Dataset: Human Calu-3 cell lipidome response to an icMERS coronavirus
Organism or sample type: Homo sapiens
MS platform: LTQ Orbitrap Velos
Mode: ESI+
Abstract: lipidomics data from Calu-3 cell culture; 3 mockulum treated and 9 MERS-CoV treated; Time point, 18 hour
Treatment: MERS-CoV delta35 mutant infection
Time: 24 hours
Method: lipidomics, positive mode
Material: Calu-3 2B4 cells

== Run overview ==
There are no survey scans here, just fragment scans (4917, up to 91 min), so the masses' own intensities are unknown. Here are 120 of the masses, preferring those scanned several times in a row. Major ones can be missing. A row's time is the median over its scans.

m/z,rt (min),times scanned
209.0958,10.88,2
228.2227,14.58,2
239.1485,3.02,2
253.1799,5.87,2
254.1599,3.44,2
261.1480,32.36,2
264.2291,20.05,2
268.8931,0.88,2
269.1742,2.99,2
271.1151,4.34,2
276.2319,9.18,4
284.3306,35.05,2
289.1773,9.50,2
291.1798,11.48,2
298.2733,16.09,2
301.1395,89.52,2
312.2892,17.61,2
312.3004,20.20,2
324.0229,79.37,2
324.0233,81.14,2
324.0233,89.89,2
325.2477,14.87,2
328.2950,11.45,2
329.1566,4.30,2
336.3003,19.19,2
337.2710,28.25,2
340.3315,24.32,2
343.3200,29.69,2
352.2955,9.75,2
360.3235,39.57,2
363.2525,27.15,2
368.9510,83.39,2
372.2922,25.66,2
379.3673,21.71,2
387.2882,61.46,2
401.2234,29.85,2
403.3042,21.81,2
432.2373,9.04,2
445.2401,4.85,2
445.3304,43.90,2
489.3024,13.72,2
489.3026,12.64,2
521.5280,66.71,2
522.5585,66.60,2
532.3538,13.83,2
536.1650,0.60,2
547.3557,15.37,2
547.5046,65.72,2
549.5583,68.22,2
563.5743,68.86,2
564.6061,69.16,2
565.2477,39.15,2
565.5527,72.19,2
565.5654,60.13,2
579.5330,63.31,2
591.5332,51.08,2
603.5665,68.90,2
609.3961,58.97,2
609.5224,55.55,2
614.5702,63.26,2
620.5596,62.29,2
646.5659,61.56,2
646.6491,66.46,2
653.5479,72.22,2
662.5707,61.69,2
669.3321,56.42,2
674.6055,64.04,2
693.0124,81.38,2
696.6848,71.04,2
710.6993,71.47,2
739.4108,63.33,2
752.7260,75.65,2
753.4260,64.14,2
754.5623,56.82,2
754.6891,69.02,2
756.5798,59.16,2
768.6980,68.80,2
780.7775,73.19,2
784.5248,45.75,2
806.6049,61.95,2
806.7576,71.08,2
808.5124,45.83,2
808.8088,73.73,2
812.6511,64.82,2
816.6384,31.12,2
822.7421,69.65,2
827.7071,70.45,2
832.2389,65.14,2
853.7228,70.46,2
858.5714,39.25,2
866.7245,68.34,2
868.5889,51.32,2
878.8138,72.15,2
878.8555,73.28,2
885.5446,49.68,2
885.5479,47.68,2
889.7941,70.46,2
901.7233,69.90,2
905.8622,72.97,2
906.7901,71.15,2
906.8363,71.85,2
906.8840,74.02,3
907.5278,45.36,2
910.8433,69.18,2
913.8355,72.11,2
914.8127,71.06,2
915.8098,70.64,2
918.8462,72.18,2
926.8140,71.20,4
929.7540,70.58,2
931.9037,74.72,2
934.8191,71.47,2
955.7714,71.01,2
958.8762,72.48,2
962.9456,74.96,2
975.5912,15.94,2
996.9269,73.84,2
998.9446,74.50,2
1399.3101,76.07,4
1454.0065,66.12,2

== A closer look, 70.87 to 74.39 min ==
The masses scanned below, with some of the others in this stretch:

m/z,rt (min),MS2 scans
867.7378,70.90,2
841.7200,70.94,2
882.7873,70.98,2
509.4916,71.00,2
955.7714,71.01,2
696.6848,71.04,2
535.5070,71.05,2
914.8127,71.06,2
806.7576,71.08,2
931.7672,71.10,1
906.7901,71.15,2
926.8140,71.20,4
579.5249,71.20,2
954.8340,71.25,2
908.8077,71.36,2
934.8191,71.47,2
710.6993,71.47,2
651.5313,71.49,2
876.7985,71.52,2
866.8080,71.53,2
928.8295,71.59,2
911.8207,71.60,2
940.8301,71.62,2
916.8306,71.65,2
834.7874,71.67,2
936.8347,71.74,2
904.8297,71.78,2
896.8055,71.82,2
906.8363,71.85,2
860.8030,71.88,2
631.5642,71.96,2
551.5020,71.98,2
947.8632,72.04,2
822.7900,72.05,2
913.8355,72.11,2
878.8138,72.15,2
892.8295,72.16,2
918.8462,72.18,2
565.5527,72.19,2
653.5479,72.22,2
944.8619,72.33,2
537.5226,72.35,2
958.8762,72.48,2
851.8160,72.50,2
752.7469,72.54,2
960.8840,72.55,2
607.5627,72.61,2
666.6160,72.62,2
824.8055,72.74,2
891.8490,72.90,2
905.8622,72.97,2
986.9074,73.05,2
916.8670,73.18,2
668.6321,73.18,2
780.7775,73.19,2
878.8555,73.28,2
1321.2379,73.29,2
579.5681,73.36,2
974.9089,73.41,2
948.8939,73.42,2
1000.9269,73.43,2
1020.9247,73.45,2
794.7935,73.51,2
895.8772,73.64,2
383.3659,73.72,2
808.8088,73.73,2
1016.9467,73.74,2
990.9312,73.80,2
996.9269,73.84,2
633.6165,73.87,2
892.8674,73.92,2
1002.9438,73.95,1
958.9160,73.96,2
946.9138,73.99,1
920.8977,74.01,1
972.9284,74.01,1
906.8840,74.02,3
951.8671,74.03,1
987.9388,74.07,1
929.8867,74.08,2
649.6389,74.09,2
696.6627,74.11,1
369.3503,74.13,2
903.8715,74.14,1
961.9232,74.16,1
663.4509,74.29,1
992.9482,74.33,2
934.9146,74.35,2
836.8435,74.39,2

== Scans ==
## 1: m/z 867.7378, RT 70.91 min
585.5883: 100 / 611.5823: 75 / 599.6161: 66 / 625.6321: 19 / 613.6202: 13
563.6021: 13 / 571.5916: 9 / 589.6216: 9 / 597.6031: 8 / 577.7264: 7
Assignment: The ion is C54H100NaO6+. This scan alone may not settle the call.

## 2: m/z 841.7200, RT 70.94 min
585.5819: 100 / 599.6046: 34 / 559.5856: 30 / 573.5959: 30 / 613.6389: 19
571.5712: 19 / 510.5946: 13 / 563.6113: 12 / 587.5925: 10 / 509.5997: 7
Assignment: Likely formula C52H98O6 ([M+Na]+, ion C52H98NaO6+). Confidence 0.88. Class: Glycerolipids. This scan alone may not settle the call.
Assigned peaks:
  585.5819: C37H77O4+
  563.6113: C39H79O+

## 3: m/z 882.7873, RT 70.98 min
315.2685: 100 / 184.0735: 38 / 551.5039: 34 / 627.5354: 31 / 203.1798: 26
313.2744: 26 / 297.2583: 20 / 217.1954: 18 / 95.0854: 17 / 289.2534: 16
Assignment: Low-mass fragments fit 95.0854 C7H11+.

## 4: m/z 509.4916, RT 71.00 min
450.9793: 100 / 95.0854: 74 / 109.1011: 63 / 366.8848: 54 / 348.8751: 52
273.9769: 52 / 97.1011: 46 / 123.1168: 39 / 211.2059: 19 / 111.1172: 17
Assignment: Low-mass fragments fit 123.1168 C9H15+, 111.1172 C8H15+, 109.1011 C8H13+, 97.1011 C7H13+, 95.0854 C7H11+.

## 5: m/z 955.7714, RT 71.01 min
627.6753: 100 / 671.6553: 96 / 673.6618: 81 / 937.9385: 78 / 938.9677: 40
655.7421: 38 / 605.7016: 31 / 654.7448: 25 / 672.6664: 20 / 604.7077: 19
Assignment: The ion is C61H104NaO6+. This scan alone may not settle the call.

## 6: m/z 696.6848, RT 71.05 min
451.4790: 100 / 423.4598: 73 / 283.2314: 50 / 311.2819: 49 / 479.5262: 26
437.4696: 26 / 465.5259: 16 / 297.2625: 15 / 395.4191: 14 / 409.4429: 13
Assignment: Ion formula probably C44H90NO4+. This scan alone may not settle the call.

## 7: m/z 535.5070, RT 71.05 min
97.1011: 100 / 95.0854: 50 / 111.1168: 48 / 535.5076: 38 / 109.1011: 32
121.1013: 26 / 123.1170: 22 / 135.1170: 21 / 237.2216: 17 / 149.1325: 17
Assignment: Ion formula probably C35H67O3+. Confidence 0.58.
Assigned peaks:
  535.5076: precursor
  237.2216: C16H29O+
  149.1325: C11H17+
  135.1170: C10H15+
  123.1170: C9H15+
  121.1013: C9H13+
  111.1168: C8H15+
  109.1011: C8H13+
  97.1011: C7H13+
  95.0854: C7H11+

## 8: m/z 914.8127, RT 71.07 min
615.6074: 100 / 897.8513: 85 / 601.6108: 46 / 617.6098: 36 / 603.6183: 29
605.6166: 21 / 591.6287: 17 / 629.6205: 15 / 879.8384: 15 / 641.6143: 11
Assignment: Ion formula probably C58H108NO6+.

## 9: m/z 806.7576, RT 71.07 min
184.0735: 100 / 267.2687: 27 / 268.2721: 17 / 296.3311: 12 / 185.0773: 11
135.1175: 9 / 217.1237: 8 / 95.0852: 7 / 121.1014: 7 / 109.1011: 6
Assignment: Low-mass fragments fit 135.1175 C10H15+, 121.1014 C9H13+, 109.1011 C8H13+, 95.0852 C7H11+.

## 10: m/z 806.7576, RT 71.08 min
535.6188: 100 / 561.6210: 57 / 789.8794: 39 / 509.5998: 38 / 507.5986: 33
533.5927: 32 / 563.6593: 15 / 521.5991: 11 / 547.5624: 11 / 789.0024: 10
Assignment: Ion formula probably C51H100NO5+. Confidence 0.80.
Assigned peaks:
  535.6188: C38H79+

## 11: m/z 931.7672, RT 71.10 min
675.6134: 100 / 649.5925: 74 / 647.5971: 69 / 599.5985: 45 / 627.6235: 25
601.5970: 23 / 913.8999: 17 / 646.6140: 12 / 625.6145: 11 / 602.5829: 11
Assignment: Ion formula probably C59H104NaO6+. Confidence 0.88. Class: Glycerolipids. This scan alone may not settle the call.
Assigned peaks:
  625.6145: C40H81O4+
  599.5985: C38H79O4+

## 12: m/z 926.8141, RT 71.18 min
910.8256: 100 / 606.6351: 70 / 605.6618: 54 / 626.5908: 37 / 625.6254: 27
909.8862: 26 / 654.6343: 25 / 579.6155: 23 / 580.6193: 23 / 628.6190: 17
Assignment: Ion formula probably C59H108NO6+.

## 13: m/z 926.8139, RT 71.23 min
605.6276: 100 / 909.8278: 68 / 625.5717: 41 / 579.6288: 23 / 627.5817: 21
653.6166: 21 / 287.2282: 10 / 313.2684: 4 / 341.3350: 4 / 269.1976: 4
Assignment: Ion formula probably C59H108NO6+.

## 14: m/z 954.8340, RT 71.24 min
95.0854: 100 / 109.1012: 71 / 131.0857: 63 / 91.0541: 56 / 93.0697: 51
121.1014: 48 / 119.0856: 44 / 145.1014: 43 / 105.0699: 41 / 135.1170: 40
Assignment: Low-mass fragments fit 145.1014 C11H13+, 135.1170 C10H15+, 131.0857 C10H11+, 121.1014 C9H13+, 119.0856 C9H11+, 109.1012 C8H13+, 105.0699 C8H9+, 95.0854 C7H11+, 93.0697 C7H9+, 91.0541 C7H7+. Often a marker: 91.0541 (benzyl or tropylium); isomers are possible.

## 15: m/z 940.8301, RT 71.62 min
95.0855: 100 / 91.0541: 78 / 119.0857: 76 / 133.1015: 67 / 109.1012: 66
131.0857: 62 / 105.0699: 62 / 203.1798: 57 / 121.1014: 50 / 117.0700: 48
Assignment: Likely formula C60H106O6 ([M+NH4]+, ion C60H110NO6+). Confidence 0.98. Class: Glycerolipids.
Assigned peaks:
  203.1798: C15H23+
  133.1015: C10H13+
  131.0857: C10H11+
  121.1014: C9H13+
  119.0857: C9H11+
  117.0700: C9H9+
  109.1012: C8H13+
  105.0699: C8H9+
  95.0855: C7H11+
  91.0541: C7H7+

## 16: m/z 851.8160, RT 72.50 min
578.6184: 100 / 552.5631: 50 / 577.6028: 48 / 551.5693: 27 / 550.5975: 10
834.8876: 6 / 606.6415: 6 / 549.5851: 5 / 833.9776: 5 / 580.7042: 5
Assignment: Ion formula probably C53H107N2O5+. Another ion of the same compound would help confirm this.

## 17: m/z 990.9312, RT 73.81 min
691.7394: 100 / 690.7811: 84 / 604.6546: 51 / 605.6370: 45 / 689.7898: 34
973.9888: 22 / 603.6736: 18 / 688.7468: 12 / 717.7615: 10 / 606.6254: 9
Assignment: Ion formula probably C63H122NO6+. The selected precursor is its M+2 isotope peak.

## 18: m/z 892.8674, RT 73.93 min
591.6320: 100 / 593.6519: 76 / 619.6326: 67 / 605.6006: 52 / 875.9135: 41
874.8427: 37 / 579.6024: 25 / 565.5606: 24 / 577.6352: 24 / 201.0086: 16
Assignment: Ion formula probably C57H114NO5+.

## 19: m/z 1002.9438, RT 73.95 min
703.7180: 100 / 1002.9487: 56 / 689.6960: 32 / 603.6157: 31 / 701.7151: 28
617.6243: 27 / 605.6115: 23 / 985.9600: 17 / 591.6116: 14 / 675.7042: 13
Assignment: Ion formula probably C64H124NO6+. This scan alone may not settle the call.

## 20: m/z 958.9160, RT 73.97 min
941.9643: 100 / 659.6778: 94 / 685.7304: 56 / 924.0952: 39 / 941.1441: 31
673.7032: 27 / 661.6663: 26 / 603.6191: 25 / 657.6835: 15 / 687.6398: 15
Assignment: Ion formula probably C62H120NO5+. This scan alone may not settle the call.

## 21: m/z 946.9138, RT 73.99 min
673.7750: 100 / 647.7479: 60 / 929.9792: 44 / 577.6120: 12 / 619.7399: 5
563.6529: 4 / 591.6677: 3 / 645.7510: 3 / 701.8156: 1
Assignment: Ion formula probably C61H120NO5+. This scan alone may not settle the call.

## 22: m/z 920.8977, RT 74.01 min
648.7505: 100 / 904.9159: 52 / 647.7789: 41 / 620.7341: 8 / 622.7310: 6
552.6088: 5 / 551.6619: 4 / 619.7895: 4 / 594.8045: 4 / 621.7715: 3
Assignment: Ion formula probably C59H118NO5+. This scan alone may not settle the call.

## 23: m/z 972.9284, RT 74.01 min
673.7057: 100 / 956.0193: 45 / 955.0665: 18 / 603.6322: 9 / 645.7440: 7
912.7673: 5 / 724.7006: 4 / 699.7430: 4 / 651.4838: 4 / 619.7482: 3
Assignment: Ion formula probably C63H122NO5+. This scan alone may not settle the call.

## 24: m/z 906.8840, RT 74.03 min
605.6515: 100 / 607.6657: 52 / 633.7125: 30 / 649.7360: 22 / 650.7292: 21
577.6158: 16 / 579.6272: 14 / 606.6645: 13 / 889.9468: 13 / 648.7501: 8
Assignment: Ion formula probably C58H116NO5+. This scan alone may not settle the call.

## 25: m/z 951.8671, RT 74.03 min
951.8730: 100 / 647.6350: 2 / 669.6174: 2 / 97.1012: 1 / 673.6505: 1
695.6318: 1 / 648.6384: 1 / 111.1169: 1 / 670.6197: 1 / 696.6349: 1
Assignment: Ion formula probably C61H116NaO5+. Another ion of the same compound would help confirm this. Confidence 0.68.
Assigned peaks:
  951.8730: precursor
  695.6318: C45H84NaO3+
  111.1169: C8H15+
  97.1012: C7H13+

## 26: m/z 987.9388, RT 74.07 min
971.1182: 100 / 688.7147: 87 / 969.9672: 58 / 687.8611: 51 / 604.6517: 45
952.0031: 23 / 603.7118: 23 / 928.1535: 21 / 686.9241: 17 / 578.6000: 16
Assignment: Ion formula probably C63H123N2O5+. Another ion of the same compound would help confirm this.

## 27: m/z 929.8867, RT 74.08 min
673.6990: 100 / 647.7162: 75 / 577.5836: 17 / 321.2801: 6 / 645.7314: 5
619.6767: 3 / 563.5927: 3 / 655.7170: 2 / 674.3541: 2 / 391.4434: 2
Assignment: Ion formula probably C61H117O5+. This scan alone may not settle the call. Some main peaks are unassigned, so the spectrum may be mixed.

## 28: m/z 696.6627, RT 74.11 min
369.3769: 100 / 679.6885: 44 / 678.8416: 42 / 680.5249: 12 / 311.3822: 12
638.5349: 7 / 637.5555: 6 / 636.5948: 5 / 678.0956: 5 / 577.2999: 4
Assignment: Ion formula probably C47H86NO2+. This scan alone may not settle the call.

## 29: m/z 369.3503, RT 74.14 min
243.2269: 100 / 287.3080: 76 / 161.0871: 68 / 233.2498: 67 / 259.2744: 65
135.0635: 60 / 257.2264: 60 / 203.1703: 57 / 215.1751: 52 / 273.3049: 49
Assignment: The ion is C27H45+. This scan alone may not settle the call. Some main peaks are unassigned, so the spectrum may be mixed.

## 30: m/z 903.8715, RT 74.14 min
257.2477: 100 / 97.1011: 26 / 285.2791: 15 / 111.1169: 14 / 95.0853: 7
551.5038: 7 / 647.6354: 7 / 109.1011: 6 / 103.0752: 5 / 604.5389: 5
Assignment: Ion formula probably C59H115O5+.
Assigned peaks:
  647.6354: C43H83O3+
  551.5038: C35H67O4+
  285.2791: C18H37O2+
  257.2477: C16H33O2+
  111.1169: C8H15+
  109.1011: C8H13+
  103.0752: C5H11O2+
  97.1011: C7H13+
  95.0853: C7H11+

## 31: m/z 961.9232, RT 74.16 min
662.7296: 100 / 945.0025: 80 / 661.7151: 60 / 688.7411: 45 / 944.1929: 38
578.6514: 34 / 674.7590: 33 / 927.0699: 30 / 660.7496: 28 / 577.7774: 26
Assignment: Ion formula probably C61H121N2O5+. Another ion of the same compound would help confirm this.

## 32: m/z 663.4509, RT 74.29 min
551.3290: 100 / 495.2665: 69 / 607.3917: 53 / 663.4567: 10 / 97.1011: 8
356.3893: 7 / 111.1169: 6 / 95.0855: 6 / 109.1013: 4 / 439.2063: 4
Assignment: Tentatively Tris(2,4-di-tert-butylphenyl)phosphate, CC(C)(C)c1ccc(OP(=O)(Oc2ccc(C(C)(C)C)cc2C(C)(C)C)Oc2ccc(C(C)(C)C)cc2C(C)(C)C)c(C(C)(C)C)c1 (C42H63O4P, [M+H]+). Confidence 0.53. Class: Organic phosphoric acids and derivatives.
Assigned peaks:
  663.4567: precursor
  607.3917: C38H56O4P+ (loss of C4H8)
  551.3290: C34H48O4P+ (loss of C8H16)
  495.2665: C30H40O4P+ (loss of C12H24)
  111.1169: C8H15+
  109.1013: C8H13+
  97.1011: C7H13+
  95.0855: C7H11+
Possible structures for C42H63O4P [M+H]+ (probability):
  Tris(2,4-di-tert-butylphenyl)phosphate, CC(C)(C)c1ccc(OP(=O)(Oc2ccc(C(C)(C)C)cc2C(C)(C)C)Oc2ccc(C(C)(C)C)cc2C(C)(C)C)c(C(C)(C)C)c1 (53%)
  tris(3,5-ditert-butylphenyl) phosphate, CC(C)(C)c1cc(OP(=O)(Oc2cc(C(C)(C)C)cc(C(C)(C)C)c2)Oc2cc(C(C)(C)C)cc(C(C)(C)C)c2)cc(C(C)(C)C)c1 (4%)
  something else (43%)

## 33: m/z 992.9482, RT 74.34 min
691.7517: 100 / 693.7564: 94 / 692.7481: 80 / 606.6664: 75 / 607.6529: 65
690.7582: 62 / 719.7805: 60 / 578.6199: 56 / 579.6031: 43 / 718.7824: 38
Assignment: Ion formula probably C63H124NO6+. The selected precursor is its M+2 isotope peak.

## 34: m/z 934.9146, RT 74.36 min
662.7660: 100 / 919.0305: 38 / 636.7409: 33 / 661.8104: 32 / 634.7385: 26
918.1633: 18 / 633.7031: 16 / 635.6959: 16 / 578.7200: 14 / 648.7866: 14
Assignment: Ion formula probably C60H120NO5+. This scan alone may not settle the call.

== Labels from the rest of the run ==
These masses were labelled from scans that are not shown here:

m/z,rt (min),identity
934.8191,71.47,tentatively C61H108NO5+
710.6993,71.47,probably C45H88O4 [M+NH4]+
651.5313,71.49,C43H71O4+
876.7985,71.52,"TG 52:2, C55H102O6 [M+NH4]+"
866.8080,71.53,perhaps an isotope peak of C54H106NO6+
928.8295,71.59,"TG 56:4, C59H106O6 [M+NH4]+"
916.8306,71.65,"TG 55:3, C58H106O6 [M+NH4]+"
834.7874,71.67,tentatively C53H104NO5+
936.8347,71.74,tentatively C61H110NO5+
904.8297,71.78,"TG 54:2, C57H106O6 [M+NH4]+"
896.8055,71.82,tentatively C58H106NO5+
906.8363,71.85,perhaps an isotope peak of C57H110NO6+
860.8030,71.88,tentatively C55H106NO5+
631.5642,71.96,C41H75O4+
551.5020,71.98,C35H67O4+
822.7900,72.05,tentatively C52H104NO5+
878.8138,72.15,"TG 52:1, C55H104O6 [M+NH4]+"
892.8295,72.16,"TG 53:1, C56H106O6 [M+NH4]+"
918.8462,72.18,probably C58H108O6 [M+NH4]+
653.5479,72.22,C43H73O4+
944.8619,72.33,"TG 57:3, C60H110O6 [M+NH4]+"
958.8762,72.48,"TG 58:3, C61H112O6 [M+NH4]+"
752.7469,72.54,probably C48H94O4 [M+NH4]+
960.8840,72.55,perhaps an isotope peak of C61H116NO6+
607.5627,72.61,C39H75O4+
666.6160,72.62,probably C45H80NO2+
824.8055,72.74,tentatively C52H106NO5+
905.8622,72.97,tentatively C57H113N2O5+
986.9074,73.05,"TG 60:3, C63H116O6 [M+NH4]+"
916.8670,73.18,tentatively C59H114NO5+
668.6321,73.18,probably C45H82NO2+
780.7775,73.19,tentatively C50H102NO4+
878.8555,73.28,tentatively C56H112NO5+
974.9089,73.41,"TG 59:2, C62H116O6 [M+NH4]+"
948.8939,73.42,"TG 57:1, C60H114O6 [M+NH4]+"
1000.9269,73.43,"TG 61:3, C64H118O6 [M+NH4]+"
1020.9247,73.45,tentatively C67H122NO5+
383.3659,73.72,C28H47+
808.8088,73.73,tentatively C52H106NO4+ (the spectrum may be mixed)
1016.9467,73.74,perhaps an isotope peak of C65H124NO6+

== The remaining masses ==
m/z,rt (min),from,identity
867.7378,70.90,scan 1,probably C54H100NaO6+
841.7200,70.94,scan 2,probably C52H98O6 [M+Na]+
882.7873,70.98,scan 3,unknown
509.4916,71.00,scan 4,unknown
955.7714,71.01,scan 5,probably C61H104NaO6+
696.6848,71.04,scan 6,tentatively C44H90NO4+
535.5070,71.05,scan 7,tentatively C35H67O3+
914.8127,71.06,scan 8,tentatively C58H108NO6+
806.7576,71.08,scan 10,tentatively C51H100NO5+
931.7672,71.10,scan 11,tentatively C59H104NaO6+
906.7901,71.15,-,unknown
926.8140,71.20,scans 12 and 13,tentatively C59H108NO6+
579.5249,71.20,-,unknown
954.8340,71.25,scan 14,unknown
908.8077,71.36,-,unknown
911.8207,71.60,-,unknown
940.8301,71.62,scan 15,probably C60H106O6 [M+NH4]+
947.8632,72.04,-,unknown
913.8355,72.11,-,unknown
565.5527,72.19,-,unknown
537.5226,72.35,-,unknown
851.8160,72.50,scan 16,tentatively C53H107N2O5+
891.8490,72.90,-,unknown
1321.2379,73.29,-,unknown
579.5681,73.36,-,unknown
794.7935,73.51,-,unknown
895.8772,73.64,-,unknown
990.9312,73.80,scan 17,perhaps an isotope peak of C63H122NO6+
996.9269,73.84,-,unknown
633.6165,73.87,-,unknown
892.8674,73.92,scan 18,tentatively C57H114NO5+
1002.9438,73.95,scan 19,tentatively C64H124NO6+
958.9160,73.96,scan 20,tentatively C62H120NO5+
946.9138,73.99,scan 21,tentatively C61H120NO5+
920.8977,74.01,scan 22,tentatively C59H118NO5+
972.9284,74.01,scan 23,tentatively C63H122NO5+
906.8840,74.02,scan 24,tentatively C58H116NO5+
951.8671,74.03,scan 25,tentatively C61H116NaO5+
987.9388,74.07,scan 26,tentatively C63H123N2O5+
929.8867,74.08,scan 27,tentatively C61H117O5+ (the spectrum may be mixed)
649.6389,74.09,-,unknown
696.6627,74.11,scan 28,tentatively C47H86NO2+
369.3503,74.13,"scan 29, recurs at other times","probably C27H45+ (the spectrum may be mixed) (perhaps background, or a peak's tail)"
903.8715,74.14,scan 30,tentatively C59H115O5+
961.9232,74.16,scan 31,tentatively C61H121N2O5+
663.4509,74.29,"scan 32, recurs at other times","tentatively Tris(2,4-di-tert-butylphenyl)phosphate, C42H63O4P [M+H]+, usually a lab contaminant (perhaps background, or a peak's tail)"
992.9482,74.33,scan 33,perhaps an isotope peak of C63H124NO6+
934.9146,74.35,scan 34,tentatively C60H120NO5+
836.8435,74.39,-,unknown